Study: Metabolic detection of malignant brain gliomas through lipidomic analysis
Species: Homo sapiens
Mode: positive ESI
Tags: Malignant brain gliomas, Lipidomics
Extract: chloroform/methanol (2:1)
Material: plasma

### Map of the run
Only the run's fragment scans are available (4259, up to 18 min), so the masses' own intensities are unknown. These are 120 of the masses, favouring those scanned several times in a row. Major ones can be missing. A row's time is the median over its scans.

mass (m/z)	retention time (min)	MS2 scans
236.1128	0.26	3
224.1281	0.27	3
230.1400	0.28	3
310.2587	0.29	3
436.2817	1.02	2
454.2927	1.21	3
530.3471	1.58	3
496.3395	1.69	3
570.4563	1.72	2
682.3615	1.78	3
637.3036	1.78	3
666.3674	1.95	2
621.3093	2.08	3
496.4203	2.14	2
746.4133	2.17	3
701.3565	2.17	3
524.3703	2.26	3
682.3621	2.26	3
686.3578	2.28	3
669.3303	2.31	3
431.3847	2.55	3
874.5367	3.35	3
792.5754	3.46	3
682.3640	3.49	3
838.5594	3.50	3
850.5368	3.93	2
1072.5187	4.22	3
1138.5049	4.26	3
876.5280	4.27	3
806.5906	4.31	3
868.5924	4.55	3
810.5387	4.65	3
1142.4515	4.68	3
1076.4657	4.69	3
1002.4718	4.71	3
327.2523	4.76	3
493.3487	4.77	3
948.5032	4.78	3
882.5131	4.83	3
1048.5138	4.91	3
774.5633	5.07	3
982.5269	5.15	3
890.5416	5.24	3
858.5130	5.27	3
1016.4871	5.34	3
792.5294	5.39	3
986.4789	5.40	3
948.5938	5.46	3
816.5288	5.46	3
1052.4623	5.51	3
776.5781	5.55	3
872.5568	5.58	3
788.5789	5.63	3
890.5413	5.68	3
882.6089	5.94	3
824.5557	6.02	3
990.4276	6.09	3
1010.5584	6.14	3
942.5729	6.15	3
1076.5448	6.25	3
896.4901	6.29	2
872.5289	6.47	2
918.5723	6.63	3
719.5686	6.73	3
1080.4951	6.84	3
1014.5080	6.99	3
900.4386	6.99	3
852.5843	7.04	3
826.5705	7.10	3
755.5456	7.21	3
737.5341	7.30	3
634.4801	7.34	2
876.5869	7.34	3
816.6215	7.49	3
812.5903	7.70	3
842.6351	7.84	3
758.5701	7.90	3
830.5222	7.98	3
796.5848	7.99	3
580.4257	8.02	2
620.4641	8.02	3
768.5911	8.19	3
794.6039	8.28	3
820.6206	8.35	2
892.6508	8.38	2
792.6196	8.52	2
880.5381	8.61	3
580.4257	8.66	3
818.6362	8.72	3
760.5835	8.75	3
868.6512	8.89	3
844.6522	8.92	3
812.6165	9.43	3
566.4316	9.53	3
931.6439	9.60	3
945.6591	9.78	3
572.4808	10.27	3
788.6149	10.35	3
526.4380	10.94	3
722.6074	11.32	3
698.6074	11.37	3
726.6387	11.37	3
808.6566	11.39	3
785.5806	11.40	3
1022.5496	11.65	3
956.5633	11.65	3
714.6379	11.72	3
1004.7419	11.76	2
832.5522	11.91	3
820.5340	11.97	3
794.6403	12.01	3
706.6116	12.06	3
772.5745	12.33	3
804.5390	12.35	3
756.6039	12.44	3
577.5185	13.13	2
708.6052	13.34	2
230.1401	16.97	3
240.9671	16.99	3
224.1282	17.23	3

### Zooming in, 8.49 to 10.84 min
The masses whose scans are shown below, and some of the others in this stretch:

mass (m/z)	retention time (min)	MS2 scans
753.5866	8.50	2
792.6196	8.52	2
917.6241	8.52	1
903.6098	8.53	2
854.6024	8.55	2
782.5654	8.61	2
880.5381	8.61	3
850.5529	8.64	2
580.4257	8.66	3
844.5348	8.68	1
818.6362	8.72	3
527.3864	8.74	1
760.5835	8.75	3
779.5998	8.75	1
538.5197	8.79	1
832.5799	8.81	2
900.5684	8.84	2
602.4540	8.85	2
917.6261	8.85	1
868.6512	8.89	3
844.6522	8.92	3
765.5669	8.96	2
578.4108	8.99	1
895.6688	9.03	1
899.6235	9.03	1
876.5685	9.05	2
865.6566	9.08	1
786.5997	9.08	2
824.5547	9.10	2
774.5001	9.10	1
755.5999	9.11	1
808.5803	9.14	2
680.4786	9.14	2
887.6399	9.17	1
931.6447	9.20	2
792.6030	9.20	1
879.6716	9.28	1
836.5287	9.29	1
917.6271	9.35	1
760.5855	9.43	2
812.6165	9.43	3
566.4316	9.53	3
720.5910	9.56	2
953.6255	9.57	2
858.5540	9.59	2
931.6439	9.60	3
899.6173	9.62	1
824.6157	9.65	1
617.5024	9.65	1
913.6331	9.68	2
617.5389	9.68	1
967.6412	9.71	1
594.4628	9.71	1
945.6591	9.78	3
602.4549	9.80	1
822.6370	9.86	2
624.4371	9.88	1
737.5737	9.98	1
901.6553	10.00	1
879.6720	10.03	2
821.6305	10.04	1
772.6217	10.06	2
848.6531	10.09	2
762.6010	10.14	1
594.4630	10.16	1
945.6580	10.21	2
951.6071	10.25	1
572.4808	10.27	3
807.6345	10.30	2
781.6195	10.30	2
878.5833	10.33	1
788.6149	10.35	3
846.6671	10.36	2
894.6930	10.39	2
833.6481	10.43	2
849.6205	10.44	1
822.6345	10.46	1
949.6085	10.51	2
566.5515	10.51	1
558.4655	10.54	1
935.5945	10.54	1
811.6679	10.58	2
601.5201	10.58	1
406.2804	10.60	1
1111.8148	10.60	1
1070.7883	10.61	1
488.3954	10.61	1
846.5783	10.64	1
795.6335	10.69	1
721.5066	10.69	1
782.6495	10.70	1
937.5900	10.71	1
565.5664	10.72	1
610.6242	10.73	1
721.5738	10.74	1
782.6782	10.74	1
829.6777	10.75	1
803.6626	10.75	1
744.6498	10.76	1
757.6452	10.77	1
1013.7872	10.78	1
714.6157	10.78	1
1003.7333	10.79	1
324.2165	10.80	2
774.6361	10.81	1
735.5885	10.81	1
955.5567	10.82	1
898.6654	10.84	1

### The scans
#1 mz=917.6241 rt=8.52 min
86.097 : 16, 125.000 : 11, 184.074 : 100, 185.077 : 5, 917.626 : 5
Ion formula probably C48H90N2O12P+. A better scan would help confirm this.
Peaks: m/z 86.097 C5H12N+; m/z 125.000 C2H6O4P+; m/z 917.626 precursor

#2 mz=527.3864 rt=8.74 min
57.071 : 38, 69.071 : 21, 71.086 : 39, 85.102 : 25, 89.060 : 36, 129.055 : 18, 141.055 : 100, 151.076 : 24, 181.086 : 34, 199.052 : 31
Candidate ion formulas, none certain: C29H55N2O4S+, score 0.24; C30H56O5P+, score 0.12. Low-mass fragments fit 89.060 C4H9O2+, 85.102 C6H13+, 71.086 C5H11+, 69.071 C5H9+, 57.071 C4H9+. Often a marker: 89.060 (polyethylene glycol unit); isomers are possible.

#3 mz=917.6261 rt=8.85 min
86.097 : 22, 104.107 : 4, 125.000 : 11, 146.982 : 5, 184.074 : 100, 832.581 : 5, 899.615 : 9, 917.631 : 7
Ion formula probably C48H90N2O12P+. A better scan would help confirm this.
Peaks: m/z 86.097 C5H12N+; m/z 104.107 C5H14NO+; m/z 125.000 C2H6O4P+; m/z 899.615 C48H88N2O11P+ (H2O lost); m/z 917.631 precursor

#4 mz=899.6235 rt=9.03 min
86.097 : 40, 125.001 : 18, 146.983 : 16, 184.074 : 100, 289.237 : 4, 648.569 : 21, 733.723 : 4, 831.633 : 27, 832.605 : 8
A weak lead: PC 44:10, C52H84NO8P, [M+NH4]+.
Peaks: m/z 86.097 C5H12N+; m/z 125.001 C2H6O4P+; m/z 289.237 C16H33O4+

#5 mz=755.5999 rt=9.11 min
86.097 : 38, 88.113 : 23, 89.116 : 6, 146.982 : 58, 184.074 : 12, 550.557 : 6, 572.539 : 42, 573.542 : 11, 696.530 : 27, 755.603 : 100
C41H85N2NaO6P+; most likely C41H85N2O6P as [M+Na]+. No structure assigned. Likely class: Sphingolipids.
Peaks: m/z 86.097 C5H12N+; m/z 88.113 C5H14N+; m/z 550.557 C36H72NO2+; m/z 696.530 C38H76NNaO6P+ (C3H9N lost); m/z 755.603 precursor

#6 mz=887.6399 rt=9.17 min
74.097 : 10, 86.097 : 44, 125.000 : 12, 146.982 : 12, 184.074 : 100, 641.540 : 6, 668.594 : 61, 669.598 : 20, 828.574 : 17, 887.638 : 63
Neutral losses: C3H9N to 828.574. Low-mass fragments fit 86.097 C5H12N+, 74.097 C4H12N+.

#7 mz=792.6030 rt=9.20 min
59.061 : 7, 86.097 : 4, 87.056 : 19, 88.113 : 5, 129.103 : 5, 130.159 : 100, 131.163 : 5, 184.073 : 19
Low-mass fragments fit 130.159 C8H20N+, 87.056 C3H7N2O+, 59.061 C2H7N2+.

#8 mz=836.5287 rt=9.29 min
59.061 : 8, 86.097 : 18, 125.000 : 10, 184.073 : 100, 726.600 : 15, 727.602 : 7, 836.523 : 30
Low-mass fragments fit 86.097 C5H12N+, 59.061 C2H7N2+.

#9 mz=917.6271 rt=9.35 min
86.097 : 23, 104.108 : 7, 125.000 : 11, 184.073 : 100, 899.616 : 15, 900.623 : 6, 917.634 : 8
Neutral losses: H2O to 899.616. Low-mass fragments fit 104.108 C5H14NO+, 86.097 C5H12N+.

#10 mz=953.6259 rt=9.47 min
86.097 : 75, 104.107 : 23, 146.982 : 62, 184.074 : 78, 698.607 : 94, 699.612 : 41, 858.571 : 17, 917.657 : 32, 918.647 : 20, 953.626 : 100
Neutral losses: HCl to 917.657. Low-mass fragments fit 104.107 C5H14NO+, 86.097 C5H12N+. Often a marker: 104.107 (choline); isomers are possible.

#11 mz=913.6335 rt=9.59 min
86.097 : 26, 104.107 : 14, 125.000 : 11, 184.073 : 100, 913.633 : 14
Low-mass fragments fit 104.107 C5H14NO+, 86.097 C5H12N+.

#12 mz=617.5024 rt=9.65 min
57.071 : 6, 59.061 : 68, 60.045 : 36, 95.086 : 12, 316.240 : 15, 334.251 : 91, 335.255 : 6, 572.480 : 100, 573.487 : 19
Low-mass fragments fit 95.086 C7H11+, 60.045 C2H6NO+, 59.061 C2H7N2+, 57.071 C4H9+.

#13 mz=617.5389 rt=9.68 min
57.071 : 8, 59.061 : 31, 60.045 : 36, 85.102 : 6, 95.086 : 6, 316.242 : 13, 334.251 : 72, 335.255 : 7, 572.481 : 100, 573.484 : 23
Neutral losses: C2H7N to 572.481. Low-mass fragments fit 95.086 C7H11+, 85.102 C6H13+, 60.045 C2H6NO+, 59.061 C2H7N2+, 57.071 C4H9+.

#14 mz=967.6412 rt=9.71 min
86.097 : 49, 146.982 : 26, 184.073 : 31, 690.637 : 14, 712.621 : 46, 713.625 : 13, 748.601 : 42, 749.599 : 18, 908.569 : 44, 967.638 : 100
Neutral losses: C3H9N to 908.569. Low-mass fragments fit 86.097 C5H12N+.

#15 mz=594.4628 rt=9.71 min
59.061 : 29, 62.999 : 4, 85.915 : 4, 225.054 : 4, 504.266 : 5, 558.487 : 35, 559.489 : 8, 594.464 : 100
Neutral losses: HCl to 558.487. Low-mass fragments fit 59.061 C2H7N2+.

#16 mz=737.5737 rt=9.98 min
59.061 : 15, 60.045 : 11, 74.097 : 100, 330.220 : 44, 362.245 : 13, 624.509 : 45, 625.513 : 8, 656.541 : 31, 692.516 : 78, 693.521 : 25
Neutral losses: C2H7N to 692.516. Low-mass fragments fit 74.097 C4H12N+, 60.045 C2H6NO+, 59.061 C2H7N2+.

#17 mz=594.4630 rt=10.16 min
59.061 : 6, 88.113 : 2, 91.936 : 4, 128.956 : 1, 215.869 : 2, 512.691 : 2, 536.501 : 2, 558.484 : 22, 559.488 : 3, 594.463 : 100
Low-mass fragments fit 88.113 C5H14N+, 59.061 C2H7N2+.

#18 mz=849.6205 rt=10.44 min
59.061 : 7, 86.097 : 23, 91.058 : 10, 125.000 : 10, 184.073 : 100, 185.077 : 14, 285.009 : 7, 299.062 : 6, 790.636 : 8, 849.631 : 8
Low-mass fragments fit 86.097 C5H12N+, 59.061 C2H7N2+.

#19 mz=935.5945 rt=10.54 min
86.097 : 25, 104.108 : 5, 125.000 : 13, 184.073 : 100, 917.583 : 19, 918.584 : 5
Neutral losses: H2O to 917.583. Low-mass fragments fit 104.108 C5H14NO+, 86.097 C5H12N+.

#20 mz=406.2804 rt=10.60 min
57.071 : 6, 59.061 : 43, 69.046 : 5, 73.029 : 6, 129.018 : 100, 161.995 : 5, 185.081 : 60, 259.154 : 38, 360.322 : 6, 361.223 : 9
Tentatively CCCCCCOC(=O)C(O)(CC(=O)OCCCC)CC(=O)OCCCC or a related isomer (C20H36O7, [M+NH4]+). Likely class: Carboxylic acids and derivatives.
Peaks: m/z 57.071 C4H9+; m/z 73.029 C3H5O2+; m/z 129.018 C5H5O4+; m/z 185.081 C9H13O4+; m/z 259.154 C13H23O5+; m/z 361.223 C18H33O7+ (C2H7N lost)
Ranked candidates for C20H36O7 [M+NH4]+: CCCCCCOC(=O)C(O)(CC(=O)OCCCC)CC(=O)OCCCC, p=0.05; tributyl 2-ethoxypropane-1,2,3-tricarboxylate, CCCCOC(=O)CC(CC(=O)OCCCC)(OCC)C(=O)OCCCC, p=0.05; something else, p=0.90

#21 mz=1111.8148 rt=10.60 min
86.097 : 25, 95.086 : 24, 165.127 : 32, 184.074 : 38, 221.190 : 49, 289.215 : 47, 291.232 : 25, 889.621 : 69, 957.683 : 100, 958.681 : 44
Low-mass fragments fit 95.086 C7H11+, 86.097 C5H12N+.

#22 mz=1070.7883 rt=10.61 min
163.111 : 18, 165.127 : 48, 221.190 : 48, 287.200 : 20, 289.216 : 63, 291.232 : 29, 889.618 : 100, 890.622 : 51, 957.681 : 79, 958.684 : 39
Unknown.

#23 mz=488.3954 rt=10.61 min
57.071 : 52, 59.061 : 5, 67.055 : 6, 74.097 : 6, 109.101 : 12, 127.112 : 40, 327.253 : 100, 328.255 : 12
Ion formula probably C27H54NO6+.
Peaks: m/z 57.071 C4H9+; m/z 67.055 C5H7+; m/z 109.101 C8H13+; m/z 127.112 C8H15O+; m/z 327.253 C19H35O4+

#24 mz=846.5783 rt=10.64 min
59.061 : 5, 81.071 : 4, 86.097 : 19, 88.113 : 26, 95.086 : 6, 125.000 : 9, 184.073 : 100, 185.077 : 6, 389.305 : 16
Low-mass fragments fit 95.086 C7H11+, 88.113 C5H14N+, 86.097 C5H12N+, 59.061 C2H7N2+.

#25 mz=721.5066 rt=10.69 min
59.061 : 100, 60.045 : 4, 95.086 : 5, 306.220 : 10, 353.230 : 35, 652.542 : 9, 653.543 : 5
Low-mass fragments fit 95.086 C7H11+, 59.061 C2H7N2+.

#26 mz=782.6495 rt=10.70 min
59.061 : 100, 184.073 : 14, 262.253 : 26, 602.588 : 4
Composition C46H88NO8+; not identified further. Some main peaks are unassigned, so the spectrum may be mixed.

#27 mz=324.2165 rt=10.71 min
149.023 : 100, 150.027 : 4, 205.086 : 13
Tentatively 2-O-(3-methylbutyl) 1-O-pentyl benzene-1,2-dicarboxylate, CCCCCOC(=O)c1ccccc1C(=O)OCCC(C)C or a related isomer (C18H26O4, [M+NH4]+). Likely class: Benzene and substituted derivatives.
Peaks: m/z 149.023 C8H5O3+

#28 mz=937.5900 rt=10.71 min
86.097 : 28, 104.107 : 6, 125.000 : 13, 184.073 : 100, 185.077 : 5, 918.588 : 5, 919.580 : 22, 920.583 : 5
Ion formula probably C50H86N2O12P+. Likely class: Glycerophospholipids.
Peaks: m/z 86.097 C5H12N+; m/z 104.107 C5H14NO+; m/z 125.000 C2H6O4P+; m/z 919.580 C50H84N2O11P+ (H2O lost)

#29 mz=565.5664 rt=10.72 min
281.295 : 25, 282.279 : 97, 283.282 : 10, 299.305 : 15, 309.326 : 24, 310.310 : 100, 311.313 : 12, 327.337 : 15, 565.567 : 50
Likely N-[2-(hexadecanoylamino)ethyl]octadecanamide, CCCCCCCCCCCCCCCCCC(=O)NCCNC(=O)CCCCCCCCCCCCCCC or a close isomer (C36H72N2O2, [M+H]+). Likely class: Fatty Acyls.
Peaks: m/z 281.295 C18H37N2+; m/z 282.279 C18H36NO+; m/z 299.305 C18H39N2O+; m/z 309.326 C20H41N2+; m/z 310.310 C20H40NO+; m/z 327.337 C20H43N2O+; m/z 565.567 precursor

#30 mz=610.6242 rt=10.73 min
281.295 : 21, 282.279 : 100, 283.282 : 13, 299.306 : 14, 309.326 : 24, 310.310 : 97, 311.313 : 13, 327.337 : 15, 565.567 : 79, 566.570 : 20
Candidate ion formulas, none certain: C38H80N3O2+, score 0.76. Top candidate: [M+H]+ of C38H79N3O2. Under C38H80N3O2+: fragments: 565.567 C36H73N2O2+, 327.337 C20H43N2O+, 310.310 C20H40NO+, 309.326 C20H41N2+, 299.306 C18H39N2O+, 282.279 C18H36NO+, 281.295 C18H37N2+. Neutral losses: C2H7N to 565.567.

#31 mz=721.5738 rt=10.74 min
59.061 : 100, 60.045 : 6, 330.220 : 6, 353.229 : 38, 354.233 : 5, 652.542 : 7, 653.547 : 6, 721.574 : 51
Ion formula probably C47H77O5+. Another ion of the same compound would help confirm this. Some main peaks are unassigned, so the spectrum may be mixed.

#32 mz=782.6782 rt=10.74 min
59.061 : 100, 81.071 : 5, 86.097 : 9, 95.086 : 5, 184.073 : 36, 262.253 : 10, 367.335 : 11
Low-mass fragments fit 86.097 C5H12N+, 81.071 C6H9+, 59.061 C2H7N2+.

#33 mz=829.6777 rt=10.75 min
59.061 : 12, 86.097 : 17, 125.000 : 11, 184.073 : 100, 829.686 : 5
Ion formula probably C47H94N2O7P+.
Peaks: m/z 59.061 C2H7N2+; m/z 86.097 C5H12N+; m/z 125.000 C2H6O4P+; m/z 829.686 precursor

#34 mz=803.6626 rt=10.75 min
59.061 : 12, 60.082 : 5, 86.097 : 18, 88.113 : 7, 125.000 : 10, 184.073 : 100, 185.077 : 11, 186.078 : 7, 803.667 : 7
Ion formula probably C45H92N2O7P+. Another ion of the same compound would help confirm this.
Peaks: m/z 59.061 C2H7N2+; m/z 60.082 C3H10N+; m/z 86.097 C5H12N+; m/z 88.113 C5H14N+; m/z 125.000 C2H6O4P+; m/z 803.667 precursor

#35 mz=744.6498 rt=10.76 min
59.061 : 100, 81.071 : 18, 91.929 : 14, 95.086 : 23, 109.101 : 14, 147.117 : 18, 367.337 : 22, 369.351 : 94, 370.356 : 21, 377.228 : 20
C47H86NO5+; most likely C47H82O5 as [M+NH4]+. No structure assigned. A better scan would help confirm this.
Peaks: m/z 81.071 C6H9+; m/z 95.086 C7H11+; m/z 109.101 C8H13+; m/z 147.117 C11H15+; m/z 367.337 C27H43+; m/z 369.351 C27H45+

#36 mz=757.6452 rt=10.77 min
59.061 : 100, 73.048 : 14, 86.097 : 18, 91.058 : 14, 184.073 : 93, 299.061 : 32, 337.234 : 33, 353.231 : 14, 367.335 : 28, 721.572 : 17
Low-mass fragments fit 86.097 C5H12N+, 59.061 C2H7N2+.

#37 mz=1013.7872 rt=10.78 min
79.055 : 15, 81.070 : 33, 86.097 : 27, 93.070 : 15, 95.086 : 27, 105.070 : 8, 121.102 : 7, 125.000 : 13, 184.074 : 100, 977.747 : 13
Low-mass fragments fit 121.102 C9H13+, 105.070 C8H9+, 95.086 C7H11+, 93.070 C7H9+, 86.097 C5H12N+, 81.070 C6H9+, 79.055 C6H7+.

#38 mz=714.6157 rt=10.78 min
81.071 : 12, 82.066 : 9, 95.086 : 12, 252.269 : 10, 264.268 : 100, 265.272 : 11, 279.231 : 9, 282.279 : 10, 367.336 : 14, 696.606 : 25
Neutral losses: H2O to 696.606. Low-mass fragments fit 95.086 C7H11+, 82.066 C5H8N+, 81.071 C6H9+.

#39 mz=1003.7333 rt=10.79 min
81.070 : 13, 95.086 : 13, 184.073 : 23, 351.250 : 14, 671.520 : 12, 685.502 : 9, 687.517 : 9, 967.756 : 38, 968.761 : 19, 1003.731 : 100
Neutral losses: HCl to 967.756. Low-mass fragments fit 95.086 C7H11+, 81.070 C6H9+.

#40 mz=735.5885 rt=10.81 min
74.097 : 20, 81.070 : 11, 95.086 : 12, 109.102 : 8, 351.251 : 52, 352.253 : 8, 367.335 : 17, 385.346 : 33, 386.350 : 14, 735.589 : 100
Ion formula probably C46H80NaO5+.
Peaks: m/z 81.070 C6H9+; m/z 95.086 C7H11+; m/z 109.102 C8H13+; m/z 351.251 C19H36NaO4+; m/z 735.589 precursor

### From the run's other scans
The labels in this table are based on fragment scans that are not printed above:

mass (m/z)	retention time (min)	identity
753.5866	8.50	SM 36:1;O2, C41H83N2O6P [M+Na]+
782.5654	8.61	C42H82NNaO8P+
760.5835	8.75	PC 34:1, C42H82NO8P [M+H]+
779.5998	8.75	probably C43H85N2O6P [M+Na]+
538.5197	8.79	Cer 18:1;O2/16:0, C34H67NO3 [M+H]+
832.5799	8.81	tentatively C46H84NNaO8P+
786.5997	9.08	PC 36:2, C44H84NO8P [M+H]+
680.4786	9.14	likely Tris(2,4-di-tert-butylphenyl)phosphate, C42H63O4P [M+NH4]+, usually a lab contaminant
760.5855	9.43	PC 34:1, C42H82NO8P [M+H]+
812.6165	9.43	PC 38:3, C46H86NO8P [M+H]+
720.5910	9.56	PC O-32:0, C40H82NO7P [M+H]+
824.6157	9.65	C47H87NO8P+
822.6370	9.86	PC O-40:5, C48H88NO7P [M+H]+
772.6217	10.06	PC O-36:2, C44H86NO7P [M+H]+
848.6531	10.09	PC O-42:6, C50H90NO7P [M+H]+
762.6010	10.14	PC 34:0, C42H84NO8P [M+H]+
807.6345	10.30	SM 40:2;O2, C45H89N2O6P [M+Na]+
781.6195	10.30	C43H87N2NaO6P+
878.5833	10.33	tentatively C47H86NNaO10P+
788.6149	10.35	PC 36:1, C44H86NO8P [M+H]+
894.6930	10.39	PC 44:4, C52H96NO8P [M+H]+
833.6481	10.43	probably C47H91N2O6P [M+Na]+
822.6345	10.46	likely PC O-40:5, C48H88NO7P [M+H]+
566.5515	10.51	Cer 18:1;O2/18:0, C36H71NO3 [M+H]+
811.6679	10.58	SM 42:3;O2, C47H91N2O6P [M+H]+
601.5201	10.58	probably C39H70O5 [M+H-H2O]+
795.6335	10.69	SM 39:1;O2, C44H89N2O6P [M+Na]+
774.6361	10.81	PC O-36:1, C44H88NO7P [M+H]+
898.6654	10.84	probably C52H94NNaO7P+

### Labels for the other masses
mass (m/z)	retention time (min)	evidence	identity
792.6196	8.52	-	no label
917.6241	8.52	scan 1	tentatively C48H90N2O12P+
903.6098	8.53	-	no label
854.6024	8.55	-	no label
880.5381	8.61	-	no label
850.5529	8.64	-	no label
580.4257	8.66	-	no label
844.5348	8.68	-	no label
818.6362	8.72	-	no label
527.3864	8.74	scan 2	no label
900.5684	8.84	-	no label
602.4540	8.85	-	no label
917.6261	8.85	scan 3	tentatively C48H90N2O12P+
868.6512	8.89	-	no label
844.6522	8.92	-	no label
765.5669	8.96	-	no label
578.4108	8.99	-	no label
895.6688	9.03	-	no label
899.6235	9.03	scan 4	tentatively PC 44:10, C52H84NO8P [M+NH4]+
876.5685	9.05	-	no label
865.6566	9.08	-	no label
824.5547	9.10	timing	probably [M+K]+ of the molecule that gives 786.5997 (PC 36:2)
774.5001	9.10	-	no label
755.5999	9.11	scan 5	probably C41H85N2O6P [M+Na]+
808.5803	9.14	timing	probably [M+Na]+ of the molecule that gives 786.5997 (PC 36:2)
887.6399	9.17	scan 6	no label
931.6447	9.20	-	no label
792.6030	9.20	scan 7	no label
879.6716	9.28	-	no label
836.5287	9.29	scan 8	no label
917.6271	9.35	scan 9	no label
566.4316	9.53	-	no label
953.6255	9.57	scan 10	no label
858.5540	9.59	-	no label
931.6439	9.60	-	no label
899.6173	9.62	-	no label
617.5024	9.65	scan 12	no label
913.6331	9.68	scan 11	no label
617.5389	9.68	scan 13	no label
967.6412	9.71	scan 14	no label
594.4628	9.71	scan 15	no label
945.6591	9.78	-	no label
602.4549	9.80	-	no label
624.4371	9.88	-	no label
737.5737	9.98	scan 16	no label
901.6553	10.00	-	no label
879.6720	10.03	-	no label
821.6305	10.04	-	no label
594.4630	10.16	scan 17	no label
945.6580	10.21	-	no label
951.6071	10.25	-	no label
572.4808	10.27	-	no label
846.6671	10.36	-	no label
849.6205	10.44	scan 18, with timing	probably [M+K]+ of the molecule that gives 833.6481 (C47H91N2O6P)
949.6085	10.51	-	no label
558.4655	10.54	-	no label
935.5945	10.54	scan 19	no label
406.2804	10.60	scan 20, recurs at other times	tentatively CCCCCCOC(=O)C(O)(CC(=O)OCCCC)CC(=O)OCCCC or an isomer, C20H36O7 [M+NH4]+, usually a lab contaminant (perhaps background, or a peak's tail)
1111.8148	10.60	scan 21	no label
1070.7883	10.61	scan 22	no label
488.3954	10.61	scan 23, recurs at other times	tentatively C27H54NO6+ (perhaps background, or a peak's tail)
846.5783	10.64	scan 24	no label
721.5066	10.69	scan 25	no label
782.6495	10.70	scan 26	probably C46H88NO8+ (the spectrum may be mixed)
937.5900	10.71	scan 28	tentatively C50H86N2O12P+
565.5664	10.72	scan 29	likely N-[2-(hexadecanoylamino)ethyl]octadecanamide or an isomer, C36H72N2O2 [M+H]+, usually a lab contaminant
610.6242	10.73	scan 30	no label
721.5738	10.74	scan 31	tentatively C47H77O5+ (the spectrum may be mixed)
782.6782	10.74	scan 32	no label
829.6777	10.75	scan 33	tentatively C47H94N2O7P+
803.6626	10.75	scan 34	tentatively C45H92N2O7P+
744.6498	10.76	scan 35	probably C47H82O5 [M+NH4]+
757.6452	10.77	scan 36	no label
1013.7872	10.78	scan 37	no label
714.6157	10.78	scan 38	no label
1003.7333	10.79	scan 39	no label
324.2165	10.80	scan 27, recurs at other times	tentatively 2-O-(3-methylbutyl) 1-O-pentyl benzene-1,2-dicarboxylate or an isomer, C18H26O4 [M+NH4]+, usually a lab contaminant (perhaps background, or a peak's tail)
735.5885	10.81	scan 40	tentatively C46H80NaO5+
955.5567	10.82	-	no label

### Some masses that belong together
- At 9.08 min, 3 masses probably come from one molecule, PC 36:2 (C44H84NO8P): 786.5997 [M+H]+, 808.5803 [M+Na]+ and 824.5547 [M+K]+.
- At 10.43 min, 2 masses probably come from one molecule, C47H91N2O6P: 833.6481 [M+Na]+ and 849.6205 [M+K]+.